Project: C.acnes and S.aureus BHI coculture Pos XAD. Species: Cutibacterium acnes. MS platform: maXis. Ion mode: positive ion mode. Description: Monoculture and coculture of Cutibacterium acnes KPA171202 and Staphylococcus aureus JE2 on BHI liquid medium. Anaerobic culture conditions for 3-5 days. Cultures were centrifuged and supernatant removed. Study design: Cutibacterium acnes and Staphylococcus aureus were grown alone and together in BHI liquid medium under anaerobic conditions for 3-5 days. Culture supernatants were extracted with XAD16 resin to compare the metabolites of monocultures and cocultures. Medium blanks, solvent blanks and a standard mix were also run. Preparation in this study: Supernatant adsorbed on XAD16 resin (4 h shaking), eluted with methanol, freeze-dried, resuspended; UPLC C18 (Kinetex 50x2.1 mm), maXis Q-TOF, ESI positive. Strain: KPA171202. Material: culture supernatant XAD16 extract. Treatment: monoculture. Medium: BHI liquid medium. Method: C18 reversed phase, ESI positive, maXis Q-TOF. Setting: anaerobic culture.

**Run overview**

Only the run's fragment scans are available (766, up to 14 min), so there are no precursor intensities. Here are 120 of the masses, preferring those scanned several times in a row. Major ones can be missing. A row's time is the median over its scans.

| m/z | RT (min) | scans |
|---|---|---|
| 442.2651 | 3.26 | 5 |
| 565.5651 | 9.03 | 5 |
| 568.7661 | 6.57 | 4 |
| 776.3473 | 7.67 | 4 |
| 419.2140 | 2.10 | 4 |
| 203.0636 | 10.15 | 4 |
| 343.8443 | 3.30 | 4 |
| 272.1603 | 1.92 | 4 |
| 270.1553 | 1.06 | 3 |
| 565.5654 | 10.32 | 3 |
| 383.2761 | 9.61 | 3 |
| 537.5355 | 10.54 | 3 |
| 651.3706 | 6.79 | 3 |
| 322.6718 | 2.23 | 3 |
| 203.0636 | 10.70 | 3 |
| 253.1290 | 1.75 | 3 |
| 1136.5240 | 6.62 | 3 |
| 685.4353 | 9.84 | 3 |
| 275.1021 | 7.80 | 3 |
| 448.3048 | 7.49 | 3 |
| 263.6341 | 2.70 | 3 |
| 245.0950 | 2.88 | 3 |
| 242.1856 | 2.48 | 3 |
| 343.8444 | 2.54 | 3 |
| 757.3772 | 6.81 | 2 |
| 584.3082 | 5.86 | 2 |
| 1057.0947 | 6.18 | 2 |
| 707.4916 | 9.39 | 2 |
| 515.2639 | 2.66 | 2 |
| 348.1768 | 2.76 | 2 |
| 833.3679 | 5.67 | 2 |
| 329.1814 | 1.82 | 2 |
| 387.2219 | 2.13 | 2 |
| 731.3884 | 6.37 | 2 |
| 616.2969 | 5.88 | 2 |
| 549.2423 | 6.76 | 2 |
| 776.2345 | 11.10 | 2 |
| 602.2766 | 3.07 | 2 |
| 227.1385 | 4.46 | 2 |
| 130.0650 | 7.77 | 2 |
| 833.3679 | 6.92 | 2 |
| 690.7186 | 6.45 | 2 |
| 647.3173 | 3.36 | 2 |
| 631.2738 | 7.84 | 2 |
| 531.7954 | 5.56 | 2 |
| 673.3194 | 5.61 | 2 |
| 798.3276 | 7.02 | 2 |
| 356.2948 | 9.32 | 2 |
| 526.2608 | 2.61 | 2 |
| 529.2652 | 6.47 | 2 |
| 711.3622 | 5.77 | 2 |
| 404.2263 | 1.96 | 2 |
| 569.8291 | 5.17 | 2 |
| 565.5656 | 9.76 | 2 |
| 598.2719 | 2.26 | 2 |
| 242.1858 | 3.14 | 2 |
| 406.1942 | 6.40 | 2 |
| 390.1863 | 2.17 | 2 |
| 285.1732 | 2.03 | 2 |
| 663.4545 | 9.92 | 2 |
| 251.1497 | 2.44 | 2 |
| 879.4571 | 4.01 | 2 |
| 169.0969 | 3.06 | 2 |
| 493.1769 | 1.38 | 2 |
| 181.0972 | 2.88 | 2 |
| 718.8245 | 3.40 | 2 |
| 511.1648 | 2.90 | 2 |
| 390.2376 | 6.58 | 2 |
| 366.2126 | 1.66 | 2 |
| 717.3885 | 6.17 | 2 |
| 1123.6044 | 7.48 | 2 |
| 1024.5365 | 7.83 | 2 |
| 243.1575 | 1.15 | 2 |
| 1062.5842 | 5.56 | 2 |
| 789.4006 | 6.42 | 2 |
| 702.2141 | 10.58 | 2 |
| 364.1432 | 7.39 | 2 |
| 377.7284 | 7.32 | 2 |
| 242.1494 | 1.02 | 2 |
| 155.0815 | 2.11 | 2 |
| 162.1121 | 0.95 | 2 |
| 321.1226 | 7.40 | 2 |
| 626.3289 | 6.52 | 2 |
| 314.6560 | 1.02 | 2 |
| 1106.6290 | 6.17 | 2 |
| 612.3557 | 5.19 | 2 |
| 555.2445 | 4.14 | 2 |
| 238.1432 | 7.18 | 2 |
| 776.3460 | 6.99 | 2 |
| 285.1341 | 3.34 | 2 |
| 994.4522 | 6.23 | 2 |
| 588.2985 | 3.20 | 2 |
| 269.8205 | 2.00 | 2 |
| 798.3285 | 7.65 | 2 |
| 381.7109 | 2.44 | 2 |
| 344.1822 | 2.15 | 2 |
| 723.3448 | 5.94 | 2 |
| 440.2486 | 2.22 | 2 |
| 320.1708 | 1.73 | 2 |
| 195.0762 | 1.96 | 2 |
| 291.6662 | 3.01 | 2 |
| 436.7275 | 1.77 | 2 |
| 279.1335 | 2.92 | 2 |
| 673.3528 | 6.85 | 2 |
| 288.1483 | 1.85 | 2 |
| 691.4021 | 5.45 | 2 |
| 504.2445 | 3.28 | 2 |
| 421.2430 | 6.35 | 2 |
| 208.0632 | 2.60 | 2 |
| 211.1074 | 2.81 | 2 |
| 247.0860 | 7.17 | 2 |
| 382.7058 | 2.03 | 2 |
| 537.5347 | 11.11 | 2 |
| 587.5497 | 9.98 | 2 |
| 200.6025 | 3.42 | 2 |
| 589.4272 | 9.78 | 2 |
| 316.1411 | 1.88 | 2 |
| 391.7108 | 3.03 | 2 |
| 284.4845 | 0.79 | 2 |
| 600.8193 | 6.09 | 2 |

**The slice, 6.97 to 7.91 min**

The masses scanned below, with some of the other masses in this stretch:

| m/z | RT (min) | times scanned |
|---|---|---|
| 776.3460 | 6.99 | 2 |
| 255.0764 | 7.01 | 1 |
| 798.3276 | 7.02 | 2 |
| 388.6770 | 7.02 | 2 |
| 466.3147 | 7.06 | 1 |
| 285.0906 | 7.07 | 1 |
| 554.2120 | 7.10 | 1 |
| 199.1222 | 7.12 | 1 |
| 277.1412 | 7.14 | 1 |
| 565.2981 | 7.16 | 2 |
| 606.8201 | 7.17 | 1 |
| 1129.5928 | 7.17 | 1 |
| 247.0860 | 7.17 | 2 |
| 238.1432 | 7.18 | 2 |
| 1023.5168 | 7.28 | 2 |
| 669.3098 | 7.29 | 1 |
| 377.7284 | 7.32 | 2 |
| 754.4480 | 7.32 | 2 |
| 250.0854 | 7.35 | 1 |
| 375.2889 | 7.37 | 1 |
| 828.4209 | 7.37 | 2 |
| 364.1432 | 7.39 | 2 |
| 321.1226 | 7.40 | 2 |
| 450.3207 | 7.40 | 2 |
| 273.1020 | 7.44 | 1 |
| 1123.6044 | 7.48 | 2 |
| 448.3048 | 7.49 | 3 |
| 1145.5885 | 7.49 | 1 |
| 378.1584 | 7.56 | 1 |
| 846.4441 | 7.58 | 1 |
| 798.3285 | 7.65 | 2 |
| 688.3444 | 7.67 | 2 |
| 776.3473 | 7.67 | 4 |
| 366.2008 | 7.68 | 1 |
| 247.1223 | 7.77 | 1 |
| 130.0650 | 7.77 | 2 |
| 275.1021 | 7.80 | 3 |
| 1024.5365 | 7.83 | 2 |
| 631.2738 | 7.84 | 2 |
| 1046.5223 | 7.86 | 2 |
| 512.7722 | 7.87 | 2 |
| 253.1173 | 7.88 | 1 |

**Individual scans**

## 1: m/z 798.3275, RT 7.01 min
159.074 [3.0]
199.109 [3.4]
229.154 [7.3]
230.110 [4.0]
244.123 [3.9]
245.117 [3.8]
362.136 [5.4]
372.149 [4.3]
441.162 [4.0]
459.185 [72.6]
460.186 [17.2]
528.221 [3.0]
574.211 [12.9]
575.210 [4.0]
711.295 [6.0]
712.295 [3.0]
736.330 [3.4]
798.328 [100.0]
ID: C35H49N7NaO13+; most likely C35H49N7O13 as [M+Na]+. No structure assigned. Class: Polypeptides. This ion alone may not settle the call.
Peaks:
  159.074 C4H12N2NaO3+
  199.109 C12H16NaO+
  245.117 C15H17O3+
  736.330 C34H47N7NaO10+ loss of CH2O3
  798.328 C35H49N7NaO13+ (precursor)

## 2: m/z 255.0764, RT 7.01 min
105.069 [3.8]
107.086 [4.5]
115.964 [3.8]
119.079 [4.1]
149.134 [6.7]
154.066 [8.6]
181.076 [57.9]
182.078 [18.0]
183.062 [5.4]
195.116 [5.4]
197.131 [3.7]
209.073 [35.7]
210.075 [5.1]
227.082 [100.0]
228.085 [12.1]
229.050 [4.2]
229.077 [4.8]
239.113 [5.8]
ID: Precursor loses CO to 227.082, C2H2O3 to 181.076.

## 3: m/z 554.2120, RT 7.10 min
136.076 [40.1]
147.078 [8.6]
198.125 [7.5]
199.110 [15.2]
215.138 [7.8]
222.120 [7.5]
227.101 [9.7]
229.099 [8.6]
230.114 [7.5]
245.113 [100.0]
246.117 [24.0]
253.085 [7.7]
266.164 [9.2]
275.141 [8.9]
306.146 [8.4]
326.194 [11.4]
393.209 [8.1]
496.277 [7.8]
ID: Best ion formula, uncertain: C28H32N3O9+. A better scan would help confirm this.
Peaks:
  136.076 C8H10NO+
  215.138 C10H19N2O3+
  230.114 C9H16N3O4+
  245.113 C10H17N2O5+
  253.085 C16H13O3+
  266.164 C17H20N3+

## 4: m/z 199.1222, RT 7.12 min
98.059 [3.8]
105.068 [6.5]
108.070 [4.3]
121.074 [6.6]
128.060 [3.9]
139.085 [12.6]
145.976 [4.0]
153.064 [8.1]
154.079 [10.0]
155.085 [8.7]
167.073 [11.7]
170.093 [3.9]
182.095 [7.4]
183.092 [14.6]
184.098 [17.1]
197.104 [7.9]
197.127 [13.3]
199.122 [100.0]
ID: C13H15N2+; most likely C13H14N2 as [M+H]+. No structure assigned.

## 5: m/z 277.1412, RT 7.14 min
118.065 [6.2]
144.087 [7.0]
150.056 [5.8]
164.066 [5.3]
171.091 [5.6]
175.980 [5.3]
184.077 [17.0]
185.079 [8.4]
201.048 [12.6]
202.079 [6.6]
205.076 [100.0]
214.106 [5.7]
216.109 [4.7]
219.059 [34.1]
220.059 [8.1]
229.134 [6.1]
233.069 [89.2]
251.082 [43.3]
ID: Ion formula C14H22NaO4+; adduct and structure open. This ion alone may not settle the call. Some main peaks are unassigned, so the spectrum may be mixed.

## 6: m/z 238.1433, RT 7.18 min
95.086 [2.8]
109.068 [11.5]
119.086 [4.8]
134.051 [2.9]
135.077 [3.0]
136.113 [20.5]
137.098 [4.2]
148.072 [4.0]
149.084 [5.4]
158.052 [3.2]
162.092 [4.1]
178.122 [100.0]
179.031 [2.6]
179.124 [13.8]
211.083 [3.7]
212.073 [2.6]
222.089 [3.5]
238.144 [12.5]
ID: C13H20NO3+; most likely C13H19NO3 as [M+H]+. No structure assigned. A better scan would help confirm this.
Peaks:
  119.086 C9H11+
  162.092 C10H12NO+ loss of C3H8O2
  178.122 C11H16NO+ loss of C2H4O2
  238.144 C13H20NO3+ (precursor)

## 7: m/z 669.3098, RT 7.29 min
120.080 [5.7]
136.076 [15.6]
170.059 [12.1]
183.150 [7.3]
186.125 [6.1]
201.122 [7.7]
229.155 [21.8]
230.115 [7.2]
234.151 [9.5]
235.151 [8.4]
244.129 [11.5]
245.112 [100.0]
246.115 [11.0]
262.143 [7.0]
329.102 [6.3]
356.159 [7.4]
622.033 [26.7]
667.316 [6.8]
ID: By mass alone: 136.076 C8H10NO+, 120.080 C8H10N+. Often a marker: 136.076 (tyrosine immonium); isomers are possible.

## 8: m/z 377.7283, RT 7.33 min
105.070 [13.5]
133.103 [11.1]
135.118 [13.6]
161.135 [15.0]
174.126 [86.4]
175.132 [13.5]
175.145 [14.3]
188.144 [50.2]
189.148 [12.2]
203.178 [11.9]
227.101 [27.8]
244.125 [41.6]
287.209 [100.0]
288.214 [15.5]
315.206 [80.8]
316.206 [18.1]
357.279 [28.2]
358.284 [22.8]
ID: By mass alone: 105.070 C8H9+.

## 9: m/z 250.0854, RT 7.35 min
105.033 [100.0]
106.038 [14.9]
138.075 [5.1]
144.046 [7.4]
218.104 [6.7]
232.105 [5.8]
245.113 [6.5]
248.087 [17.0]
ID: Best ion formula, uncertain: C16H12NO2+. A better scan would help confirm this.
Peaks:
  105.033 C7H5O+

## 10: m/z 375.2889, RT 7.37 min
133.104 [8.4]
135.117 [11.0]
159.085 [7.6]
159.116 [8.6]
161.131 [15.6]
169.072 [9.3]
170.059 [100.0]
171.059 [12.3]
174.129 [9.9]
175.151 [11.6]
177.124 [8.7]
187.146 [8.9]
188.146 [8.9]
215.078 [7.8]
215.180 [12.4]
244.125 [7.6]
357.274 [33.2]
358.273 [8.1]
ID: Best ion formula, uncertain: C24H39O3+. Some main peaks are unassigned, so the spectrum may be mixed.

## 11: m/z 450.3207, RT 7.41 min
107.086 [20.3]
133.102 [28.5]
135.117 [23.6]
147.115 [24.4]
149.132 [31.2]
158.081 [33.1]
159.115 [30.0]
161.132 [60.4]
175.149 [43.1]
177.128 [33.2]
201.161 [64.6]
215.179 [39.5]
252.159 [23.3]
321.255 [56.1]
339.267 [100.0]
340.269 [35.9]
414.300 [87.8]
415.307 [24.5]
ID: Tentatively Glycoursodeoxycholic acid, CC(CCC(=O)NCC(=O)O)C1CCC2C3C(O)CC4CC(O)CCC4(C)C3CCC12C (C26H43NO5, [M+H]+). Class: Steroids and steroid derivatives.
Structure candidates for C26H43NO5 [M+H]+, most likely first:
  Glycoursodeoxycholic acid, CC(CCC(=O)NCC(=O)O)C1CCC2C3C(O)CC4CC(O)CCC4(C)C3CCC12C: 65%
  glycodeoxycholic acid, CC(CCC(=O)NCC(=O)O)C1CCC2C3CCC4CC(O)CCC4(C)C3CC(O)C12C: 3%
  something else: 32%
Peaks:
  107.086 C8H11+
  135.117 C10H15+
  149.132 C11H17+
  158.081 C7H12NO3+
  161.132 C12H17+
  175.149 C13H19+
  177.128 C12H17O+
  215.179 C16H23+
  252.159 C14H22NO3+
  339.267 C24H35O+
  414.300 C26H40NO3+ loss of 2 H2O
  415.307 C26H41NO3+•

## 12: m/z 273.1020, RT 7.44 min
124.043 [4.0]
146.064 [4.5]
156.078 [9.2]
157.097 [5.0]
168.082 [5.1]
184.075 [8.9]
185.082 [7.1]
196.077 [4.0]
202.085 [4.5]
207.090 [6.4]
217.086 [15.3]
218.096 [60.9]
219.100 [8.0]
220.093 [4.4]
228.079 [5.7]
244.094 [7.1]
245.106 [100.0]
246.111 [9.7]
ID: Formula candidates: C18H13N2O+, score 0.46.

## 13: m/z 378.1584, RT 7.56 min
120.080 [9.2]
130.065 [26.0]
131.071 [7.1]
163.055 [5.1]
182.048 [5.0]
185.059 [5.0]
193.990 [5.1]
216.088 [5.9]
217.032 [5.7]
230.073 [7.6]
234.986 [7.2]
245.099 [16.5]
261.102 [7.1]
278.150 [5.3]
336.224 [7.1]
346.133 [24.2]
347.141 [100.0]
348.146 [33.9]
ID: Precursor loses CH4O to 346.133. By mass alone: 130.065 C9H8N+, 120.080 C8H10N+. Often a marker: 130.065 (indole methylene); isomers are possible.

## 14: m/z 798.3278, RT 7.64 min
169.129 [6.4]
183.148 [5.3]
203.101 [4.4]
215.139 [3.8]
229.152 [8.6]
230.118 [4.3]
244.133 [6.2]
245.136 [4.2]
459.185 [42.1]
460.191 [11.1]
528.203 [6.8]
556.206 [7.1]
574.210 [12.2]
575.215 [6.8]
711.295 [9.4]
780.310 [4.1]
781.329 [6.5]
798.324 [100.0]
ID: C35H49N7NaO13+; most likely C35H49N7O13 as [M+Na]+. No structure assigned. This ion alone may not settle the call.
Peaks:
  215.139 C10H19N2O3+
  229.152 C9H22N2NaO3+
  230.118 C14H16NO2+
  244.133 C15H18NO2+
  798.324 C35H49N7NaO13+ (precursor)

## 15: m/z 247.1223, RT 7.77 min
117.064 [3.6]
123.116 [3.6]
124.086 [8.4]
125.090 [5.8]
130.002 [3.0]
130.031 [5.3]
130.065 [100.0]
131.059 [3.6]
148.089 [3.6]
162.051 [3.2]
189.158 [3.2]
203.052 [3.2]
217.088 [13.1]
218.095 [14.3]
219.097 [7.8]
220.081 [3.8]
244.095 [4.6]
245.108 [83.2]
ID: Formula candidates: C17H15N2+, score 0.84. Top candidate: [M+H]+ of C17H14N2. By mass alone: 130.065 C9H8N+. Often a marker: 130.065 (indole methylene); isomers are possible.

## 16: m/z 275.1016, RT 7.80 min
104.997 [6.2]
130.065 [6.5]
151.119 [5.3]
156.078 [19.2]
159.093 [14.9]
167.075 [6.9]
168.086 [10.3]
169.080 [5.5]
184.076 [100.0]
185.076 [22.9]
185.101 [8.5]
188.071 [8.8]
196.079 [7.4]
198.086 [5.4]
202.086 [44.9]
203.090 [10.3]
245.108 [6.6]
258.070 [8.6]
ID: Formula candidates: C14H15N2O4+, score 0.53. Top candidate: [M+H]+ of C14H14N2O4. If C14H15N2O4+: fragments: 202.086 C12H12NO2+, 188.071 C11H10NO2+, 184.076 C12H10NO+, 130.065 C9H8N+.

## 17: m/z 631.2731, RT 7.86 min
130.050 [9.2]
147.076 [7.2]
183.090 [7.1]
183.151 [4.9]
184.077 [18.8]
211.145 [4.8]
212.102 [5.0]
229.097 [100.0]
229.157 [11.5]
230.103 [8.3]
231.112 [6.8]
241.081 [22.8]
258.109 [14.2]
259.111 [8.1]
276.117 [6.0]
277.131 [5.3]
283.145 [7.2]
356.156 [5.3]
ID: By mass alone: 147.076 C5H11N2O3+, 130.050 C5H8NO3+.

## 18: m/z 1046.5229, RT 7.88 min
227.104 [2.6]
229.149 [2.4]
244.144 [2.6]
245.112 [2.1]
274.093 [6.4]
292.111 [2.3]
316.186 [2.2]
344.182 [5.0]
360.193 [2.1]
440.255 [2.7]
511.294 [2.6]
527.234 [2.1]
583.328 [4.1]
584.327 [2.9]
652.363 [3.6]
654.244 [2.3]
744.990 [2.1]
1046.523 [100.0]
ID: No confident match or formula.

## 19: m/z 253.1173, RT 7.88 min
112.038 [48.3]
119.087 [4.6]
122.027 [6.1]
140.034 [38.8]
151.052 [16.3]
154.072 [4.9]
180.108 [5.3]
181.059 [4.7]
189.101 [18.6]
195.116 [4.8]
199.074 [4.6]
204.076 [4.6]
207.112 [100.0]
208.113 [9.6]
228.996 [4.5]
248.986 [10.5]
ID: Formula candidates: C12H17N2O4+, score 0.96. Top candidate: [M+H]+ of C12H16N2O4. If C12H17N2O4+: assigned product ions: 207.112 C11H15N2O2+, 189.101 C11H13N2O+, 140.034 C6H6NO3+, 112.038 C5H6NO2+. Precursor loses CH2O2 to 207.112, CH2O2 + H2O to 189.101.

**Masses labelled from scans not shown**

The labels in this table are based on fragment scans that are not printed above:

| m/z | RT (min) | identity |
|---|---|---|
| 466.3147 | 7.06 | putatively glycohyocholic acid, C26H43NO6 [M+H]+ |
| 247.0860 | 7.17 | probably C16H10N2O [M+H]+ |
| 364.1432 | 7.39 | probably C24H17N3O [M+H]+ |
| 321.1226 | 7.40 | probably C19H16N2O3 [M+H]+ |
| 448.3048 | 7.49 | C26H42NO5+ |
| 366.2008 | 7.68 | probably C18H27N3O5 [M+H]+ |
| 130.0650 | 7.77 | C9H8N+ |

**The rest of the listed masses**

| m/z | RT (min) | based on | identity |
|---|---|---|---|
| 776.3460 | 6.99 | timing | probably [M+H]+ of the molecule that gives 798.3276 (C35H49N7O13) |
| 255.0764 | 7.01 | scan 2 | no label |
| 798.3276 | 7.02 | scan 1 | probably C35H49N7O13 [M+Na]+ |
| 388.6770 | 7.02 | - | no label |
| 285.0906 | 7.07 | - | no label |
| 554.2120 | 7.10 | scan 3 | tentatively C28H32N3O9+ |
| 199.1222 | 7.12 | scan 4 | probably C13H14N2 [M+H]+ |
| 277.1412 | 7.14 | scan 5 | probably C14H22NaO4+ (the spectrum may be mixed) |
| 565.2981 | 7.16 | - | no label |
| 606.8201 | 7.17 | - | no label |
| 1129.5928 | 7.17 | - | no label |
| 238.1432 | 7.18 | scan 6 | probably C13H19NO3 [M+H]+ |
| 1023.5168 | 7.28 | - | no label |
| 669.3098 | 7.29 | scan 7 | no label |
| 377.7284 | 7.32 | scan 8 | no label |
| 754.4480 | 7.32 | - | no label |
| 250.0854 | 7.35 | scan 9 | tentatively C16H12NO2+ |
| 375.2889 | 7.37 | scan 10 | tentatively C24H39O3+ (the spectrum may be mixed) |
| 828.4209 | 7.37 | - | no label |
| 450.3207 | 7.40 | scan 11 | tentatively Glycoursodeoxycholic acid, C26H43NO5 [M+H]+ |
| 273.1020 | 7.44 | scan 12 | no label |
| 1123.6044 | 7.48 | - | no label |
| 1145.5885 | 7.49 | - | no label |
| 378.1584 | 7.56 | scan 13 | no label |
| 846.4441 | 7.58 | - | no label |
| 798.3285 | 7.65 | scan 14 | probably C35H49N7O13 [M+Na]+ |
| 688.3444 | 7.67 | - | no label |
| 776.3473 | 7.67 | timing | probably [M+H]+ of the molecule that gives 798.3285 (C35H49N7O13) |
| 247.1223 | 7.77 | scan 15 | no label |
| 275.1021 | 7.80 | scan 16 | no label |
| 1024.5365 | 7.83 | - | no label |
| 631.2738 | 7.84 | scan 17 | no label |
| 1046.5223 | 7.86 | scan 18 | no label |
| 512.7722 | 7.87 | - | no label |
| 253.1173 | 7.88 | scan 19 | no label |

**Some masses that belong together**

- At 7.02 min, 2 masses probably come from one molecule, C35H49N7O13: 798.3276 [M+Na]+ and 776.3460 [M+H]+.
- At 7.65 min, 2 masses probably come from one molecule, C35H49N7O13: 798.3285 [M+Na]+ and 776.3473 [M+H]+.